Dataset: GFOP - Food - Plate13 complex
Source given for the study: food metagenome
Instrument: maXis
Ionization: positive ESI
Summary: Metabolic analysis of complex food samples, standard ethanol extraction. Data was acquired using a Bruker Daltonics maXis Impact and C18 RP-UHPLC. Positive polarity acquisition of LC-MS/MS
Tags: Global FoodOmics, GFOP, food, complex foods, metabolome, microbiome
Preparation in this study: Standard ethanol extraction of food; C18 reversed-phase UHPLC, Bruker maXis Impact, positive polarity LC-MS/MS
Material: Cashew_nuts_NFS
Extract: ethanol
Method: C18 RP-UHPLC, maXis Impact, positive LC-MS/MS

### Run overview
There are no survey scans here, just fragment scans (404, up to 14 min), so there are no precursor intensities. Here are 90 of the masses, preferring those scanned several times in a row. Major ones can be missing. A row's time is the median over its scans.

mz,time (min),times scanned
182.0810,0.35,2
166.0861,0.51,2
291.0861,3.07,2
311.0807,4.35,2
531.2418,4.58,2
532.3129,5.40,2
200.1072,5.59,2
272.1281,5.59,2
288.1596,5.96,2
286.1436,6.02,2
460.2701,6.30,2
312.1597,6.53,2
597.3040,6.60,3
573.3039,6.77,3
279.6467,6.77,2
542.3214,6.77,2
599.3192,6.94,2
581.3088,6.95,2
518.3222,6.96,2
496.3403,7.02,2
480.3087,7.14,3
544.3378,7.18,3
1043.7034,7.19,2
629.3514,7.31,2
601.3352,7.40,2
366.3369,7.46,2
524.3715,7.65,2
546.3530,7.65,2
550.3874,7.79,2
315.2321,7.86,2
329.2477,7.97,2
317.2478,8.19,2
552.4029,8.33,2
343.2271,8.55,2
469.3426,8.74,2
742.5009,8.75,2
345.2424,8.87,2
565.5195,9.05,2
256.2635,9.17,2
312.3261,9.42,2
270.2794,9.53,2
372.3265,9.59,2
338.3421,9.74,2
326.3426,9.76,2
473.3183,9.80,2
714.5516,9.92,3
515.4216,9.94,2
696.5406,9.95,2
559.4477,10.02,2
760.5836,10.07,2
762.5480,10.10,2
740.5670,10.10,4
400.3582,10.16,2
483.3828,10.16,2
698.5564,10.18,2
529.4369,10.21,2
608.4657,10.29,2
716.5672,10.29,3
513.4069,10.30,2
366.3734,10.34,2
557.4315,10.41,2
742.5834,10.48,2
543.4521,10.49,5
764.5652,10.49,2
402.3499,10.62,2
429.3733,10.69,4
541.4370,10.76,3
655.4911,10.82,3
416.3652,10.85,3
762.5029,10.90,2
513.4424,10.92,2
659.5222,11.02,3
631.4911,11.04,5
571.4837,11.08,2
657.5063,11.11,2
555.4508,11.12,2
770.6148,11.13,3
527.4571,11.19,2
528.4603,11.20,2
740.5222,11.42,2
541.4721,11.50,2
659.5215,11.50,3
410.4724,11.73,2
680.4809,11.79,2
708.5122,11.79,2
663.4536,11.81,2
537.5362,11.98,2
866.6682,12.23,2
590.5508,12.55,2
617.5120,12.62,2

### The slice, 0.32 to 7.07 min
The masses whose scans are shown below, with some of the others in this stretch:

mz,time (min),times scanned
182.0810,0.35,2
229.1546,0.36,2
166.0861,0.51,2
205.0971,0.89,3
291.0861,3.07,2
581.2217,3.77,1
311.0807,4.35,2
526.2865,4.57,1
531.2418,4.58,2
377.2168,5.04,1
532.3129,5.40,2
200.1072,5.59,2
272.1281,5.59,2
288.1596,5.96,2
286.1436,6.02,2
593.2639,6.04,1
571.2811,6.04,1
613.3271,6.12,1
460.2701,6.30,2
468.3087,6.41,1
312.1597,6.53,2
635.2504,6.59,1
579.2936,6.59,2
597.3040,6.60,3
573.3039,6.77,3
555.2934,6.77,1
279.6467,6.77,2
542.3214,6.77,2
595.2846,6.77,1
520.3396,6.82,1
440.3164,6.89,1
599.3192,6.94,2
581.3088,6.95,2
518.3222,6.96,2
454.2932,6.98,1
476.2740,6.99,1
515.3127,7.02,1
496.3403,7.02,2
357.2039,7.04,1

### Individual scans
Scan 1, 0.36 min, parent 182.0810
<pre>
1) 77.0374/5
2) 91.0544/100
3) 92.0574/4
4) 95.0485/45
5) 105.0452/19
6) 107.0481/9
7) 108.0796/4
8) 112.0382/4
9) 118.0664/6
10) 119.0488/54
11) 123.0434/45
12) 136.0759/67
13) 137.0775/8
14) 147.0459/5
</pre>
Level 2: Tyrosine | C9H11NO3 | [M+H]+ | c1cc(CC(N)C(=O)O)ccc1O.
Fragment ions:
- m/z 91.0544 C7H7+ benzyl/tropylium
- m/z 95.0485 C6H7O+ (piece *c1ccc(O)cc1)
- m/z 107.0481 C7H7O+ hydroxybenzyl
- m/z 119.0488 C8H7O+ (loss of CH5NO2)
- m/z 123.0434 C7H7O2+ (loss of C2H5NO)
- m/z 136.0759 C8H10NO+ tyrosine immonium

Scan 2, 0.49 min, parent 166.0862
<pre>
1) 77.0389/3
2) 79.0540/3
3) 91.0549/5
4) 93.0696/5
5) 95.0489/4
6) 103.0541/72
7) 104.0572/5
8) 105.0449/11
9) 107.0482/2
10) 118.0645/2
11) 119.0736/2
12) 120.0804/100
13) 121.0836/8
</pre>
Putatively Phenylalanine (C9H11NO2, [M+H]+): c1ccccc1CC(N)C(=O)O. (Carboxylic acids and derivatives).
Fragment ions:
- m/z 79.0540 C6H7+ (piece *c1ccccc1)
- m/z 91.0549 C7H7+ benzyl/tropylium
- m/z 93.0696 C7H9+ (piece *Cc1ccccc1)
- m/z 95.0489 C6H7O+ (loss of C3H5NO)
- m/z 103.0541 C8H7+ (loss of CH5NO2)
- m/z 118.0645 C8H8N+ (loss of CH4O2)
- m/z 120.0804 C8H10N+ phenylalanine immonium

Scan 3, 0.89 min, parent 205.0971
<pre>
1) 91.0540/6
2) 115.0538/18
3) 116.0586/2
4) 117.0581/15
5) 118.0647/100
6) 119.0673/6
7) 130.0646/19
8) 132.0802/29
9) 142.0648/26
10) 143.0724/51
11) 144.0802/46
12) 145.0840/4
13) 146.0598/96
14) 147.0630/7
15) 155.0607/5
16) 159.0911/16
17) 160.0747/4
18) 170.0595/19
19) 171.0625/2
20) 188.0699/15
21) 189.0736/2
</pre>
C11H12N2O2, seen as [M+H]+. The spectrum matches Tryptophan, NC(Cc1c[nH]c2ccccc12)C(=O)O (MSI level 2).
Fragment ions:
- m/z 91.0540 C7H7+
- m/z 115.0538 C9H7+ (loss of C2H6N2O2)
- m/z 117.0581 C8H7N+•
- m/z 118.0647 C8H8N+ (piece *c1c[nH]c2ccccc12)
- m/z 130.0646 C9H8N+ indolylmethyl (quinolinium)
- m/z 132.0802 C9H10N+ (piece *Cc1c[nH]c2ccccc12)
- m/z 142.0648 C10H8N+ (loss of CH5NO2)
- m/z 143.0724 C10H9N+•
- m/z 144.0802 C10H10N+ (loss of CH3NO2)
- m/z 146.0598 C9H8NO+ (loss of C2H5NO)
- m/z 159.0911 C10H11N2+ tryptophan immonium
- m/z 170.0595 C11H8NO+ (loss of H2O + NH3)
- m/z 188.0699 C11H10NO2+ (loss of NH3)

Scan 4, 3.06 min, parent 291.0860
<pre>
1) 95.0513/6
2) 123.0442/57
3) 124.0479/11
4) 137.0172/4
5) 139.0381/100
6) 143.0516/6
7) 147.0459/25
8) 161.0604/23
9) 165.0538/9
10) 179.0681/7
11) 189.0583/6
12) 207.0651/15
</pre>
Ion formula probably C15H15O6+. May be an in-source fragment. Confidence 0.68.
Fragment ions:
- m/z 123.0442 C7H7O2+
- m/z 139.0381 C7H7O3+
- m/z 161.0604 C10H9O2+
- m/z 165.0538 C9H9O3+
- m/z 207.0651 C11H11O4+ (loss of C4H4O2)

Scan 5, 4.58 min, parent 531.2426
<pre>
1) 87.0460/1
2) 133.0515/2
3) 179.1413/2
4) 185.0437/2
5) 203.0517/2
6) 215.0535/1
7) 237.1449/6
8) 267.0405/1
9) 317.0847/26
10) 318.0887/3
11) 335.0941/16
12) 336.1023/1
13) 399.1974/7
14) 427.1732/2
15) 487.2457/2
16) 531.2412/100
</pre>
Ion C23H40NaO12+, likely [M+Na]+ of C23H40O12; structure open. Confidence 0.98.
Fragment ions:
- m/z 179.1413 C10H20NaO+
- m/z 185.0437 C8H9O5+
- m/z 203.0517 C6H12NaO6+
- m/z 237.1449 C12H22NaO3+
- m/z 317.0847 C11H18NaO9+
- m/z 335.0941 C11H20NaO10+
- m/z 399.1974 C18H32NaO8+
- m/z 531.2412 C23H40NaO12+ precursor

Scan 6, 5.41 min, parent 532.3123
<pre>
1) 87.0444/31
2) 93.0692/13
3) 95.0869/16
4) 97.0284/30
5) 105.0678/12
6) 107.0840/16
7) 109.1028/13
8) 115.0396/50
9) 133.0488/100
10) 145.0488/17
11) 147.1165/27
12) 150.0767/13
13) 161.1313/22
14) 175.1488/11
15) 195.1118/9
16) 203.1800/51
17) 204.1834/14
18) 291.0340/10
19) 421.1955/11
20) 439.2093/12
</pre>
Ion C26H46NO10+, likely [M+NH4]+ of C26H42O10; structure open. Confidence 0.97. Class: Prenol lipids.
Fragment ions:
- m/z 87.0444 C4H7O2+
- m/z 93.0692 C7H9+
- m/z 97.0284 C5H5O2+
- m/z 115.0396 C5H7O3+
- m/z 133.0488 C5H9O4+
- m/z 145.0488 C6H9O4+
- m/z 147.1165 C11H15+
- m/z 150.0767 C5H12NO4+
- m/z 161.1313 C12H17+
- m/z 175.1488 C13H19+
- m/z 203.1800 C15H23+
- m/z 291.0340 C10H11O10+

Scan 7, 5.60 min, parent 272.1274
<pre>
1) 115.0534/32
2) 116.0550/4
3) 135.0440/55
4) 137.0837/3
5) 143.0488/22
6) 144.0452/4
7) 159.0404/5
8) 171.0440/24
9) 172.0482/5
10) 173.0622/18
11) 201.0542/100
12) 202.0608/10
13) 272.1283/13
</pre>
[M+H]+, C16H17NO3, O=C(C=CC=Cc1ccc2c(c1)OCO2)N1CCCC1, Piperyline [level 2]. Compound class: Benzodioxoles.
Fragment ions:
- m/z 115.0534 C9H7+
- m/z 135.0440 C8H7O2+
- m/z 143.0488 C10H7O+
- m/z 171.0440 C11H7O2+
- m/z 201.0542 C12H9O3+ (piece *C(=O)C=CC=Cc1ccc2c(c1)OCO2)
- m/z 272.1283 C16H18NO3+ precursor

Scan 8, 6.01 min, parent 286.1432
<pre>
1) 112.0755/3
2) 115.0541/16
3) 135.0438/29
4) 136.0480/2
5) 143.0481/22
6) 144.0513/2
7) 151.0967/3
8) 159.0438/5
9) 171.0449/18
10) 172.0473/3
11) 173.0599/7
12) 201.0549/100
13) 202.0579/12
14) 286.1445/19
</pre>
Piperine, C17H19NO3, [M+H]+, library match (level 2). SMILES O=C(C=CC=Cc1ccc2c(c1)OCO2)N1CCCCC1. Belongs to Alkaloids and derivatives.
Fragment ions:
- m/z 112.0755 C6H10NO+ (piece *C(=O)N1CCCCC1)
- m/z 115.0541 C9H7+
- m/z 135.0438 C8H7O2+
- m/z 143.0481 C10H7O+
- m/z 159.0438 C10H7O2+
- m/z 173.0599 C11H9O2+ (piece *C=CC=Cc1ccc2c(c1)OCO2)
- m/z 201.0549 C12H9O3+ (piece *C(=O)C=CC=Cc1ccc2c(c1)OCO2)
- m/z 286.1445 C17H20NO3+ precursor

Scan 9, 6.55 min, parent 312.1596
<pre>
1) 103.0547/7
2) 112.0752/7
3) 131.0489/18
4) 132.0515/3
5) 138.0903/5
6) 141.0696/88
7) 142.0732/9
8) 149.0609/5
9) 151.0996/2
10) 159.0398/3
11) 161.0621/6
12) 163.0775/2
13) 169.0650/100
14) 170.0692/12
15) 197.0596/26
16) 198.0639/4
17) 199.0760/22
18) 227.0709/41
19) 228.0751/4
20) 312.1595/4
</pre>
Composition C19H22NO3+; not identified further. Confidence 1.00. Class: Benzodioxoles.
Fragment ions:
- m/z 103.0547 C8H7+
- m/z 112.0752 C6H10NO+
- m/z 131.0489 C9H7O+
- m/z 138.0903 C8H12NO+
- m/z 141.0696 C11H9+
- m/z 169.0650 C12H9O+
- m/z 197.0596 C13H9O2+
- m/z 199.0760 C13H11O2+
- m/z 227.0709 C14H11O3+ (loss of C5H11N)
- m/z 312.1595 C19H22NO3+ precursor

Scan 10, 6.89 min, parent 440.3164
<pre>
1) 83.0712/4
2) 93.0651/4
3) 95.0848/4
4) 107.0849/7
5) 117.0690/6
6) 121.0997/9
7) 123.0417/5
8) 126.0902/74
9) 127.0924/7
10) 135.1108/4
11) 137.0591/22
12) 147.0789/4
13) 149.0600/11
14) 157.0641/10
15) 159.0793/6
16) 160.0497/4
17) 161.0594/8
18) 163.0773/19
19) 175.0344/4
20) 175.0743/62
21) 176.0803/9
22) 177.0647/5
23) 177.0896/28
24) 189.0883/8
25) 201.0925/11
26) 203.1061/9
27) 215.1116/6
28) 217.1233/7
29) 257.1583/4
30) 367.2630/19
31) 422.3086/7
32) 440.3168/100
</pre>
Composition C28H42NO3+; not identified further. Confidence 0.98.
Fragment ions:
- m/z 95.0848 C7H11+
- m/z 107.0849 C8H11+
- m/z 117.0690 C9H9+
- m/z 126.0902 C7H12NO+
- m/z 137.0591 C8H9O2+
- m/z 149.0600 C9H9O2+
- m/z 157.0641 C11H9O+
- m/z 159.0793 C11H11O+
- m/z 161.0594 C10H9O2+
- m/z 175.0743 C11H11O2+
- m/z 203.1061 C13H15O2+
- m/z 367.2630 C25H35O2+ (loss of C3H7NO)
- m/z 440.3168 C28H42NO3+ precursor

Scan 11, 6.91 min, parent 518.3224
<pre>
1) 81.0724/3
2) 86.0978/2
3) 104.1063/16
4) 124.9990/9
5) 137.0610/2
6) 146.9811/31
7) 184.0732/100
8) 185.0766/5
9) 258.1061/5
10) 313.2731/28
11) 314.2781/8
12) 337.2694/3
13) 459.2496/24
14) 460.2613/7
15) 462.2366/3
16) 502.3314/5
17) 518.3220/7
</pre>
Composition C24H50NNaO7P+; not identified further. Confidence 1.00.
Fragment ions:
- m/z 104.1063 C5H14NO+
- m/z 146.9811 C2H5NaO4P+
- m/z 313.2731 C19H37O3+
- m/z 518.3220 C24H50NNaO7P+ precursor

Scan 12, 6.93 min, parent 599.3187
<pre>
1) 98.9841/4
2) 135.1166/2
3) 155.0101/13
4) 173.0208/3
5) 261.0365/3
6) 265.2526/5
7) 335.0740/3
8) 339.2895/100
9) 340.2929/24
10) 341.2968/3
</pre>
Ion C27H52O12P+, likely [M+H]+ of C27H51O12P; structure open. Confidence 0.99.
Fragment ions:
- m/z 155.0101 C3H8O5P+
- m/z 265.2526 C18H33O+
- m/z 339.2895 C21H39O3+

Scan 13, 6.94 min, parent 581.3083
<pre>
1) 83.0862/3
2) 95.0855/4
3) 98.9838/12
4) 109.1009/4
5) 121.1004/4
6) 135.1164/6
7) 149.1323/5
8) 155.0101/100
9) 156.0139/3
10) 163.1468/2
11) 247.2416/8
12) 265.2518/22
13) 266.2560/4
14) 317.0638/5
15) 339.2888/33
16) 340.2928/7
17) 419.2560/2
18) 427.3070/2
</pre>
Appears at about the same time as scan 12, and together they fit one molecule, C27H51O12P, as [M+H]+ there and [M+H-H2O]+ here. A weak lead: LPI 18:1, C27H51O12P, [M+H-H2O]+. Confidence 0.54.
Fragment ions:
- m/z 98.9838 H4O4P+
- m/z 121.1004 C9H13+
- m/z 135.1164 C10H15+
- m/z 149.1323 C11H17+
- m/z 155.0101 C3H8O5P+
- m/z 247.2416 C18H31+
- m/z 265.2518 C18H33O+
- m/z 317.0638 C9H18O10P+
- m/z 339.2888 C21H39O3+

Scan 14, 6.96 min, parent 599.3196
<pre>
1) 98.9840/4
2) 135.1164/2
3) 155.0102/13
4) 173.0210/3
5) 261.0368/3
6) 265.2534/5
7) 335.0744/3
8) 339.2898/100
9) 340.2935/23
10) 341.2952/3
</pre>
Appears at about the same time as scan 13, and together they fit one molecule, C27H51O12P, as [M+H-H2O]+ there and [M+H]+ here. So this ion is probably C27H52O12P+.
Fragment ions:
- m/z 155.0102 C3H8O5P+
- m/z 339.2898 C21H39O3+

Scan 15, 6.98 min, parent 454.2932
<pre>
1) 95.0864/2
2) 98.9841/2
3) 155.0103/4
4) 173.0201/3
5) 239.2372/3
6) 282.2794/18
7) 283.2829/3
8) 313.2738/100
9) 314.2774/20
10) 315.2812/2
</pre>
Lipid: LPE 16:0 (C21H44NO7P, [M+H]+).
Fragment ions:
- m/z 282.2794 C18H36NO+
- m/z 313.2738 C19H37O3+

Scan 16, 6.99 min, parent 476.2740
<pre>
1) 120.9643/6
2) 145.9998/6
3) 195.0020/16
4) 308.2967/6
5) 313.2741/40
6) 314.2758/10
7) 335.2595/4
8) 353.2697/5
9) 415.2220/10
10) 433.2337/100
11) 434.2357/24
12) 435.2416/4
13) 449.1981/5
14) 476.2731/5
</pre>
Comes out with scan 15, and together they fit one molecule, C21H44NO7P, as [M+H]+ there and [M+Na]+ here. LPE 16:0, C21H44NO7P, [M+Na]+ (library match). Branching and the place of the chain on the backbone are not determined. (lysophosphatidylethanolamine).
Fragment ions:
- m/z 145.9998 C4H5NO3P+
- m/z 195.0020 C3H9NaO6P+
- m/z 313.2741 C19H37O3+
- m/z 415.2220 C19H37NaO6P+ (loss of C2H7NO)
- m/z 476.2731 C21H44NNaO7P+ precursor

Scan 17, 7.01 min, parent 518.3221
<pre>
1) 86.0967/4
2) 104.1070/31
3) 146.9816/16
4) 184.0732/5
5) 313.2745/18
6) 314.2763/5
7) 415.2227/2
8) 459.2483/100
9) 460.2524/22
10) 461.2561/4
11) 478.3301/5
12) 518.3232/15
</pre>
[M+Na]+ of C24H50NO7P. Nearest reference: LPC 16:0; the fit is partial. Class: lysophosphatidylcholine.
Fragment ions:
- m/z 86.0967 C5H12N+
- m/z 104.1070 C5H14NO+
- m/z 146.9816 C2H5NaO4P+
- m/z 313.2745 C19H37O3+
- m/z 415.2227 C19H37NaO6P+
- m/z 459.2483 C21H41NaO7P+ (loss of C3H9N)

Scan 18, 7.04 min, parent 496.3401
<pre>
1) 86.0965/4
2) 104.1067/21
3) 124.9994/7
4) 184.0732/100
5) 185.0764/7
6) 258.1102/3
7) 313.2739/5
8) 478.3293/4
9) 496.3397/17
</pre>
Elutes with scan 17, and together they fit one molecule, C24H50NO7P, as [M+Na]+ there and [M+H]+ here. Fragments are those of a lysophosphatidylcholine. Mass fits LPC 16:0, C24H50NO7P, as [M+H]+.
Fragment ions:
- m/z 86.0965 C5H12N+
- m/z 104.1067 C5H14NO+
- m/z 124.9994 C2H6O4P+
- m/z 184.0732 C5H15NO4P+
- m/z 313.2739 C19H37O3+
- m/z 478.3293 C24H49NO6P+ (loss of H2O)
- m/z 496.3397 C24H51NO7P+ precursor

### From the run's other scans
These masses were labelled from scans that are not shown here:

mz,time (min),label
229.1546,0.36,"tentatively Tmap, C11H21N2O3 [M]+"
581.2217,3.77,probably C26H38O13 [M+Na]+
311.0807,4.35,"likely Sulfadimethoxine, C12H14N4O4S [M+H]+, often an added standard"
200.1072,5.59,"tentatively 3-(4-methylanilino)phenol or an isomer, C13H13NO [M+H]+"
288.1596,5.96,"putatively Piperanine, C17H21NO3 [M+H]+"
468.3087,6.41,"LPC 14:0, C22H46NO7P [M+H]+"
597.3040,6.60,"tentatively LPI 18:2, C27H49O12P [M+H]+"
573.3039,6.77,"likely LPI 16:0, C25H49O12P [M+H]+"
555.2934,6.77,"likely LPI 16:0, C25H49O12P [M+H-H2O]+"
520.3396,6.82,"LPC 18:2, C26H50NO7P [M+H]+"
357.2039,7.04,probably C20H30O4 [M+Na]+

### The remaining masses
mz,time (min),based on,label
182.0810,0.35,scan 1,"putatively Tyrosine, C9H11NO3 [M+H]+"
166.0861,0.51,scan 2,"putatively Phenylalanine, C9H11NO2 [M+H]+"
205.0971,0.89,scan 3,"putatively Tryptophan, C11H12N2O2 [M+H]+"
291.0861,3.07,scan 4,tentatively C15H15O6+
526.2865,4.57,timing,probably [M+NH4]+ of the molecule that gives 531.2418 (C23H40O12)
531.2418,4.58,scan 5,probably C23H40O12 [M+Na]+
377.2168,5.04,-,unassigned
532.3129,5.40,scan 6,probably C26H42O10 [M+NH4]+
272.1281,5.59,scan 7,"putatively Piperyline, C16H17NO3 [M+H]+"
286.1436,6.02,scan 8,"putatively Piperine, C17H19NO3 [M+H]+"
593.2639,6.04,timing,probably [2M+Na]+ of the molecule that gives 286.1436 (putatively Piperine)
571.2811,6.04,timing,probably [2M+H]+ of the molecule that gives 286.1436 (putatively Piperine)
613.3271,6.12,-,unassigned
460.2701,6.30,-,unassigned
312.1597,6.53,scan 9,C19H22NO3+
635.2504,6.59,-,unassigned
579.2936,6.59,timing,probably [M+H-H2O]+ of the molecule that gives 597.3040 (tentatively LPI 18:2)
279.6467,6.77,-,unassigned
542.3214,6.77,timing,probably [M+Na]+ of the molecule that gives 520.3396 (LPC 18:2)
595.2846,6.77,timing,probably [M+Na]+ of the molecule that gives 573.3039 (likely LPI 16:0)
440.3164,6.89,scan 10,C28H42NO3+
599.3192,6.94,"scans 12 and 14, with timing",probably [M+H]+ of the molecule that gives 581.3088 (tentatively LPI 18:1)
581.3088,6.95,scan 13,"tentatively LPI 18:1, C27H51O12P [M+H-H2O]+"
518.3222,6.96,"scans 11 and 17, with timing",probably [M+Na]+ of the molecule that gives 496.3403 (LPC 16:0)
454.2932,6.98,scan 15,"LPE 16:0, C21H44NO7P [M+H]+"
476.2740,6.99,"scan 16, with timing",probably [M+Na]+ of the molecule that gives 454.2932 (LPE 16:0)
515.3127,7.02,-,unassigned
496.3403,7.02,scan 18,"LPC 16:0, C24H50NO7P [M+H]+"

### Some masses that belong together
- At 4.58 min, 2 masses probably come from one molecule, C23H40O12: 531.2418 [M+Na]+ and 526.2865 [M+NH4]+.
- At 6.02 min, 3 masses probably come from one molecule, putatively Piperine (C17H19NO3): 286.1436 [M+H]+, 571.2811 [2M+H]+ and 593.2639 [2M+Na]+.
- At 6.60 min, 2 masses probably come from one molecule, tentatively LPI 18:2 (C27H49O12P): 597.3040 [M+H]+ and 579.2936 [M+H-H2O]+.
- At 6.77 min, 2 masses probably come from one molecule, likely LPI 16:0 (C25H49O12P): 573.3039 [M+H]+ and 595.2846 [M+Na]+.
- At 6.82 min, 2 masses probably come from one molecule, LPC 18:2 (C26H50NO7P): 520.3396 [M+H]+ and 542.3214 [M+Na]+.
- At 6.95 min, 2 masses probably come from one molecule, tentatively LPI 18:1 (C27H51O12P): 581.3088 [M+H-H2O]+ and 599.3192 [M+H]+.
- At 6.98 min, 2 masses probably come from one molecule, LPE 16:0 (C21H44NO7P): 454.2932 [M+H]+ and 476.2740 [M+Na]+.
- At 7.02 min, 2 masses probably come from one molecule, LPC 16:0 (C24H50NO7P): 496.3403 [M+H]+ and 518.3222 [M+Na]+.